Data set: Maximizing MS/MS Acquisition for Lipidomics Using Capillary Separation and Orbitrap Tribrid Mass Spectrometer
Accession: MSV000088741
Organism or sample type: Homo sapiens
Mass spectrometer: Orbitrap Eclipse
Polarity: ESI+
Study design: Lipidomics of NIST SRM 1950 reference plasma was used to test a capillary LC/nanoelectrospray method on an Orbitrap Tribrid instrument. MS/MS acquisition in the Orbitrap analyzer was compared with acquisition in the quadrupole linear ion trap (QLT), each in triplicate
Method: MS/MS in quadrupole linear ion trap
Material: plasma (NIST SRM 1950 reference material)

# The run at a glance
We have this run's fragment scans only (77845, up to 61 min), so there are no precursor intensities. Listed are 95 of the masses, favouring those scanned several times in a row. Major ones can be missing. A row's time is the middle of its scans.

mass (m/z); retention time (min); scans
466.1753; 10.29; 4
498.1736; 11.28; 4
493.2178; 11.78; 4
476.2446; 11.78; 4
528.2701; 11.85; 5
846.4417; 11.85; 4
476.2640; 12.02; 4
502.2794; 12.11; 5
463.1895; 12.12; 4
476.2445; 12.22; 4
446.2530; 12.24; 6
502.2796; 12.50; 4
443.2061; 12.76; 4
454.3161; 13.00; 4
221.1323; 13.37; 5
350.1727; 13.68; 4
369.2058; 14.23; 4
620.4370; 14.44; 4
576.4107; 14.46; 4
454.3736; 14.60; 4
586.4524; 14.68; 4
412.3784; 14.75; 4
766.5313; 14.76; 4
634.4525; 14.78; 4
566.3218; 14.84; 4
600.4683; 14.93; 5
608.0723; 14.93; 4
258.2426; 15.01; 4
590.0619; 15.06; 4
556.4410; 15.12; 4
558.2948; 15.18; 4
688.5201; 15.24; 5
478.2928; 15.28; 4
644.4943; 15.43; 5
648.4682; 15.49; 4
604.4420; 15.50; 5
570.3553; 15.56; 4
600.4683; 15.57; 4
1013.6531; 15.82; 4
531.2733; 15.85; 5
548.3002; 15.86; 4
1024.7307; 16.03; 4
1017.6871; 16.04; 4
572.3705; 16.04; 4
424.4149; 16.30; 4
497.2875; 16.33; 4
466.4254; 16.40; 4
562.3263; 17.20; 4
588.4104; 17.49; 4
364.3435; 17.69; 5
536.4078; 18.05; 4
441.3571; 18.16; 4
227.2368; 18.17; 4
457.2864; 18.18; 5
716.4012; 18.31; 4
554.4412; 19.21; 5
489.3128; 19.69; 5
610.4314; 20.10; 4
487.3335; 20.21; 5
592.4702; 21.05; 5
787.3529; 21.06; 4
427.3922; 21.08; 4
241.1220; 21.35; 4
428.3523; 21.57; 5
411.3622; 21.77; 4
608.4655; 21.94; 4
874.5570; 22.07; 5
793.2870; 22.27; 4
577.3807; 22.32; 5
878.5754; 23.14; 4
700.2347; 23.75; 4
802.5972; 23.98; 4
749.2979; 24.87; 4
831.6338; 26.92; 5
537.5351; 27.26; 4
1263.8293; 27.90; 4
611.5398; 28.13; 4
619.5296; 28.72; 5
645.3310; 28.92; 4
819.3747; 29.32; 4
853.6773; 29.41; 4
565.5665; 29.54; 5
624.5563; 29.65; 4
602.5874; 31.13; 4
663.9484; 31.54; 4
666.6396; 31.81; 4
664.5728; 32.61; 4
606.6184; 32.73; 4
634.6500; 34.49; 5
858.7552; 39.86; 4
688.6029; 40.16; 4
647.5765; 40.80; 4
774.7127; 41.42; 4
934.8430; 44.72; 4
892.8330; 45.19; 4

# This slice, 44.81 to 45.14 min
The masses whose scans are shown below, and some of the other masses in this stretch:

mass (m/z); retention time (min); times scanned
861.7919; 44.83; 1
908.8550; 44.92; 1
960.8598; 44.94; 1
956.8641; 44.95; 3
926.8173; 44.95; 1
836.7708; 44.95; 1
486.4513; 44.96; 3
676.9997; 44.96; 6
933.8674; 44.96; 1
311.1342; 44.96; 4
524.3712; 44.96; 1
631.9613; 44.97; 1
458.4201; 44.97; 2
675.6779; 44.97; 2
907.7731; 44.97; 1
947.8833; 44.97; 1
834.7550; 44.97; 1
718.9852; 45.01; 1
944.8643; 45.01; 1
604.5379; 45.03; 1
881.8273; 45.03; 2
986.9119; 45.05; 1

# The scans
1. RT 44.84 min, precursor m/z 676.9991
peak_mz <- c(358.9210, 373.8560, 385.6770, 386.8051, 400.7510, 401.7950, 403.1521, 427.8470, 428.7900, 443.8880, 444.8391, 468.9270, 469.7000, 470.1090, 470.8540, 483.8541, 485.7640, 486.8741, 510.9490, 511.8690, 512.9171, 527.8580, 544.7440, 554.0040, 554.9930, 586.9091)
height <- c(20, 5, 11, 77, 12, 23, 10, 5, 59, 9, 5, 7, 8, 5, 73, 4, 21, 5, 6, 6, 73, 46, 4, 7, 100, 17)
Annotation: Likely inorganic or metal-containing ion. Confidence 0.65.

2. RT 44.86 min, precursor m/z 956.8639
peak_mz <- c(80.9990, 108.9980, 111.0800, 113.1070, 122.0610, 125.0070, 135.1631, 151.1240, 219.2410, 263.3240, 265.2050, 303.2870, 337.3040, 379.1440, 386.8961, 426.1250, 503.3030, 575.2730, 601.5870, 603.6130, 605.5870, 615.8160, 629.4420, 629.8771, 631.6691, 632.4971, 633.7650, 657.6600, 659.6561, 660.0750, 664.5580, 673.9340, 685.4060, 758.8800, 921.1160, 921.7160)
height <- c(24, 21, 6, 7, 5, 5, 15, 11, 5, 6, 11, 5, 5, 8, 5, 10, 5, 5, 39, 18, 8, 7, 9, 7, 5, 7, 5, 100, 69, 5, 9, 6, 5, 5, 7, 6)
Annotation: Tentative composition C61H114NO6+.

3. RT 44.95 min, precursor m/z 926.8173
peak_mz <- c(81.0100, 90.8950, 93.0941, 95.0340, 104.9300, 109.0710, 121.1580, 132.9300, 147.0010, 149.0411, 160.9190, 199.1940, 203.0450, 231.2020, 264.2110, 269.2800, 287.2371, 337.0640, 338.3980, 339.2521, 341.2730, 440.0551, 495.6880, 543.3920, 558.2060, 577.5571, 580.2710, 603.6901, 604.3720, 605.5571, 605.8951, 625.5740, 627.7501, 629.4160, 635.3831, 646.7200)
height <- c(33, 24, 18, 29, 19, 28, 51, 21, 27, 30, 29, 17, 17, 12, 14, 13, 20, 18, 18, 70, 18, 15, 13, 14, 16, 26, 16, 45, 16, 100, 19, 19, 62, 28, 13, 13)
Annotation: Tentative composition C59H108NO6+.

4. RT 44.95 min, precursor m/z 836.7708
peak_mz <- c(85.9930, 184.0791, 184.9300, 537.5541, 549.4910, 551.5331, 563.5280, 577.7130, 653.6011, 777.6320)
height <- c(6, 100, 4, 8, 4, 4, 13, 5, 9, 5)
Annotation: Tentative composition C52H102NO6+. Much of the strong signal is not assigned to this ion.

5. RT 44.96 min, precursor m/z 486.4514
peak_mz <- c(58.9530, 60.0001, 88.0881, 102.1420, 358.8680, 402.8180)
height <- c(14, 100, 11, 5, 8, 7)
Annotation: Tentative composition C29H60NO4+. Confidence 0.81.

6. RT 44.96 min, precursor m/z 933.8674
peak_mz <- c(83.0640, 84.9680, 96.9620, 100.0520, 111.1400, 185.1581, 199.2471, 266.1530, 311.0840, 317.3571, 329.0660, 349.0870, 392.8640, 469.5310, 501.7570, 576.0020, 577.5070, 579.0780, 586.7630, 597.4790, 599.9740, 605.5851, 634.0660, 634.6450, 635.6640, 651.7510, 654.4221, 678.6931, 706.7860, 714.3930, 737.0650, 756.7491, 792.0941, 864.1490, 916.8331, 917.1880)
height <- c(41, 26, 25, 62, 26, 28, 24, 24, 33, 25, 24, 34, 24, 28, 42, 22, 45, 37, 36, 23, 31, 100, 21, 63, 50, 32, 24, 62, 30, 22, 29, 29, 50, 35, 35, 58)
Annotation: Tentative composition C59H114NO6+. The selected precursor is its M+1 isotope peak.

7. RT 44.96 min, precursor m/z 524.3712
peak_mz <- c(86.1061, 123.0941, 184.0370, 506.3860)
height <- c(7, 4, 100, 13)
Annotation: Tentative composition C26H55NO7P+. A better scan would help confirm this. Confidence 0.87.
Peaks:
- 184.0370 C4H11NO5P+

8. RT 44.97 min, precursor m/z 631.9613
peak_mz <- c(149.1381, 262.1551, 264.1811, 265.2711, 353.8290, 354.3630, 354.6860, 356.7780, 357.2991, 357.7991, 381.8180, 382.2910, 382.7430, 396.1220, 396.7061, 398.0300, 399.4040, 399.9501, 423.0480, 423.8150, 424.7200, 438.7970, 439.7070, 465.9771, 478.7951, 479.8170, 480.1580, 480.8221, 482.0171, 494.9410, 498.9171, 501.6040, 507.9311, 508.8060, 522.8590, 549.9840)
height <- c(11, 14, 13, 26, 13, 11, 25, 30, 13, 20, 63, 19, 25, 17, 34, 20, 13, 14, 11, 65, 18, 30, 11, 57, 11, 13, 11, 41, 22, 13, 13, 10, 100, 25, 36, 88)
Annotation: Likely inorganic or metal-containing ion. Confidence 0.65.

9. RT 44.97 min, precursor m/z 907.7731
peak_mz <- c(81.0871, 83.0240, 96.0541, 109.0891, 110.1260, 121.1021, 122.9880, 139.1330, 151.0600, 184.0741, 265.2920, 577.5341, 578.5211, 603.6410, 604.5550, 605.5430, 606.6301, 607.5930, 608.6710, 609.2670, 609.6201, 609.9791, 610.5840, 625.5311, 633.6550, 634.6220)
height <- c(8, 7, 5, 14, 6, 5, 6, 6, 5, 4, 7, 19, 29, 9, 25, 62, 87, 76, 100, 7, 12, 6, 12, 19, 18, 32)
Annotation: Tentative composition C59H103O6+. Another ion of the same compound would help confirm this.

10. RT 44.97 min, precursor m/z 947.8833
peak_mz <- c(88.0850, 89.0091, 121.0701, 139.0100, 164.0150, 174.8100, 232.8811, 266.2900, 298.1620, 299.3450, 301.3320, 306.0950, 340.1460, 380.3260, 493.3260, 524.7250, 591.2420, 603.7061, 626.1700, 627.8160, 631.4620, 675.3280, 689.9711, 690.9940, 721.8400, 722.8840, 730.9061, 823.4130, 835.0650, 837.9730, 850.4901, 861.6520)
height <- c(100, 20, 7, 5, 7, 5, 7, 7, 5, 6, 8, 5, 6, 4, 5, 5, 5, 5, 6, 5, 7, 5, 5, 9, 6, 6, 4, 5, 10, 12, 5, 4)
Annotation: Tentative composition C60H116NO6+. The selected precursor is its M+1 isotope peak.

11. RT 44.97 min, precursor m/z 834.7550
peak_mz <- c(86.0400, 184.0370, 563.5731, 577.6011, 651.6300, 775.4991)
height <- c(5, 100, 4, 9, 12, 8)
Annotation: Tentative composition C52H100NO6+.
Peaks:
- 184.0370 C8H8O5+•
- 563.5731 C38H75O2+

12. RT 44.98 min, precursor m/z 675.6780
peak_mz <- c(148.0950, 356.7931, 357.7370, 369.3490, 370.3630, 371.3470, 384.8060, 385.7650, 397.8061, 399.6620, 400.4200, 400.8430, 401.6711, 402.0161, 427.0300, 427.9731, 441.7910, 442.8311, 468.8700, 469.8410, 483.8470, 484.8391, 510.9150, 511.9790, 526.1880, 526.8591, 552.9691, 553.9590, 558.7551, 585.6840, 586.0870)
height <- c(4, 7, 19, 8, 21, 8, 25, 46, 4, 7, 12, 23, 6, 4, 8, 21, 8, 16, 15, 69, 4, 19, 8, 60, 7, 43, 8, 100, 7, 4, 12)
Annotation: Likely inorganic or metal-containing ion. Confidence 0.65.

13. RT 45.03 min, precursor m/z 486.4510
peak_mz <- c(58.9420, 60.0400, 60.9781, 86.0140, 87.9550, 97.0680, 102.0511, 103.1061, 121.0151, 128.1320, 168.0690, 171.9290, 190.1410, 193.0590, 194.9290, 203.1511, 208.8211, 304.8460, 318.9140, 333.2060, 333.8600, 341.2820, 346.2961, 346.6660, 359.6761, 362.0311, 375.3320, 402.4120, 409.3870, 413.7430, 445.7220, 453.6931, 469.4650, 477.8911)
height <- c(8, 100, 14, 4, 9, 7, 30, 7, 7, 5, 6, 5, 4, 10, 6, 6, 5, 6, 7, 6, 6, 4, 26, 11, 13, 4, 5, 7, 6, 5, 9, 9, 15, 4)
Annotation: Tentative composition C29H60NO4+. A better scan would help confirm this. Much of the strong signal is not assigned to this ion.

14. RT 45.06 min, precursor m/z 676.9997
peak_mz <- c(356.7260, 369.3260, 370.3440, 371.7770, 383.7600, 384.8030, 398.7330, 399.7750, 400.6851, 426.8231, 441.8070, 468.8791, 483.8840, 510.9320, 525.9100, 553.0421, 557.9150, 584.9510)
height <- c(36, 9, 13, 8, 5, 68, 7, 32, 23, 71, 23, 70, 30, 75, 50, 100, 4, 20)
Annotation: Likely inorganic or metal-containing ion. Confidence 0.65.

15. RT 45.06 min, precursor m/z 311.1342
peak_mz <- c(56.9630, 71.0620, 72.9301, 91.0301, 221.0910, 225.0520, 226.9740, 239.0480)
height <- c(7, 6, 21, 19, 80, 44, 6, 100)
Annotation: Likely siloxane background ion. A better scan would help confirm this. Confidence 0.93.

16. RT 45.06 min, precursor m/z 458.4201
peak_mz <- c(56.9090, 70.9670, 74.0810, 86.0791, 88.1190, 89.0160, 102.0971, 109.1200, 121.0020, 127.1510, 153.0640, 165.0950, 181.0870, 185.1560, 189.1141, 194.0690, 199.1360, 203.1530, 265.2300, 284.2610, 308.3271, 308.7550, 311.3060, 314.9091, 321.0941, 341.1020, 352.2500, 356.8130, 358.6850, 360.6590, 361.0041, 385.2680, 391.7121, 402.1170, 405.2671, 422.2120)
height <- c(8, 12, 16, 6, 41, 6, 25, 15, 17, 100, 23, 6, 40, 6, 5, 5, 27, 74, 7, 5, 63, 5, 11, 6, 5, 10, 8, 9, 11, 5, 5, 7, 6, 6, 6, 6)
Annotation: Tentative composition C27H56NO4+. Much of the strong signal is not assigned to this ion.

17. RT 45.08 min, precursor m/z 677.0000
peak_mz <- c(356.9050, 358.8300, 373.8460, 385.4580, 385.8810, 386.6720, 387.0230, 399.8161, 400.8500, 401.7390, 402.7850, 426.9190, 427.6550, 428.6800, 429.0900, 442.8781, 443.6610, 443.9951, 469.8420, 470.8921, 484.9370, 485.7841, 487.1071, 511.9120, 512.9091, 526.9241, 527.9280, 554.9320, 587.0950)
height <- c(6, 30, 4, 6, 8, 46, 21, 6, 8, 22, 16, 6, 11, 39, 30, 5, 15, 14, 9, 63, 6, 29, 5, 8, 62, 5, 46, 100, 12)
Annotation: Likely inorganic or metal-containing ion. Confidence 0.65.

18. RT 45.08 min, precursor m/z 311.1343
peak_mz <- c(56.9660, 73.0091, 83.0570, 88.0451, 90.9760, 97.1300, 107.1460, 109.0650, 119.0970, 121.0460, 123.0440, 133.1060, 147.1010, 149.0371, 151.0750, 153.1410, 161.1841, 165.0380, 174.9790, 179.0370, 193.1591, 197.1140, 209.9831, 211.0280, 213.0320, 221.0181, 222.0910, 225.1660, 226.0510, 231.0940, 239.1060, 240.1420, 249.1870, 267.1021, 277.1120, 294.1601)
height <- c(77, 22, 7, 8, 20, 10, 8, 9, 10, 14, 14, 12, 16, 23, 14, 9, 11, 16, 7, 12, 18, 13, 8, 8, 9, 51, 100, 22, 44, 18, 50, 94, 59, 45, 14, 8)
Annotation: Likely siloxane background ion. A better scan would help confirm this. Confidence 0.93.

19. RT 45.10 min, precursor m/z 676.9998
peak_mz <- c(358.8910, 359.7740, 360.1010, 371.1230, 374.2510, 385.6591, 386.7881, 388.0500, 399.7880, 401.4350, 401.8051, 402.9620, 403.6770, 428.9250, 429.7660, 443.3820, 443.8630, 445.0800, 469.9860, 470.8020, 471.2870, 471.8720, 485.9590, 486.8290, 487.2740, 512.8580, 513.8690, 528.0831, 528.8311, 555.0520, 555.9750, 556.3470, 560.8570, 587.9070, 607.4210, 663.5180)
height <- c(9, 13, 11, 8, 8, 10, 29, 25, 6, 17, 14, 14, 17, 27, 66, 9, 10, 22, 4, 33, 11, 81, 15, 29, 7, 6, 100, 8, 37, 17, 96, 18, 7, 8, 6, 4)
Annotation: Likely inorganic or metal-containing ion. Confidence 0.65.

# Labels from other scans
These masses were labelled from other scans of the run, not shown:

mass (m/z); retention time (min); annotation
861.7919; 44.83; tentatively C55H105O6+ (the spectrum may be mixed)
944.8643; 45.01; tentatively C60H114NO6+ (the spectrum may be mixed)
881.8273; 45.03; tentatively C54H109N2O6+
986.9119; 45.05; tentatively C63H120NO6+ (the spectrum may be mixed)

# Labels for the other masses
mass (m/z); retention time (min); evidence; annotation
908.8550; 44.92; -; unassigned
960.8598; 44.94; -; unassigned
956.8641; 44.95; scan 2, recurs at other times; tentatively C61H114NO6+ (perhaps background, or a peak's tail)
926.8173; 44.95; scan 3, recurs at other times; tentatively C59H108NO6+ (perhaps background, or a peak's tail)
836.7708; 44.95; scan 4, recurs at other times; tentatively C52H102NO6+ (the spectrum may be mixed) (perhaps background, or a peak's tail)
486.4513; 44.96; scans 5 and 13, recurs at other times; tentatively C29H60NO4+ (perhaps background, or a peak's tail)
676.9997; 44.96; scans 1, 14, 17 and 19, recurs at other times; probably an inorganic or metal-containing ion (perhaps background, or a peak's tail)
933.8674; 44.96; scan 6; perhaps an isotope peak of C59H114NO6+
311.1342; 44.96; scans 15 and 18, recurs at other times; probably a siloxane background ion (perhaps background, or a peak's tail)
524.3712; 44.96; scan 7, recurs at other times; tentatively C26H55NO7P+ (perhaps background, or a peak's tail)
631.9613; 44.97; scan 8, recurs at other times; probably an inorganic or metal-containing ion (perhaps background, or a peak's tail)
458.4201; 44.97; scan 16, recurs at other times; tentatively C27H56NO4+ (the spectrum may be mixed) (perhaps background, or a peak's tail)
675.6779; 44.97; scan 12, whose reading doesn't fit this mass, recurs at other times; unassigned (perhaps background, or a peak's tail)
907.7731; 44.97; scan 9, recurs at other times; tentatively C59H103O6+ (perhaps background, or a peak's tail)
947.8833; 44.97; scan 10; perhaps an isotope peak of C60H116NO6+
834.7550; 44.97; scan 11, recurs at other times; tentatively C52H100NO6+ (perhaps background, or a peak's tail)
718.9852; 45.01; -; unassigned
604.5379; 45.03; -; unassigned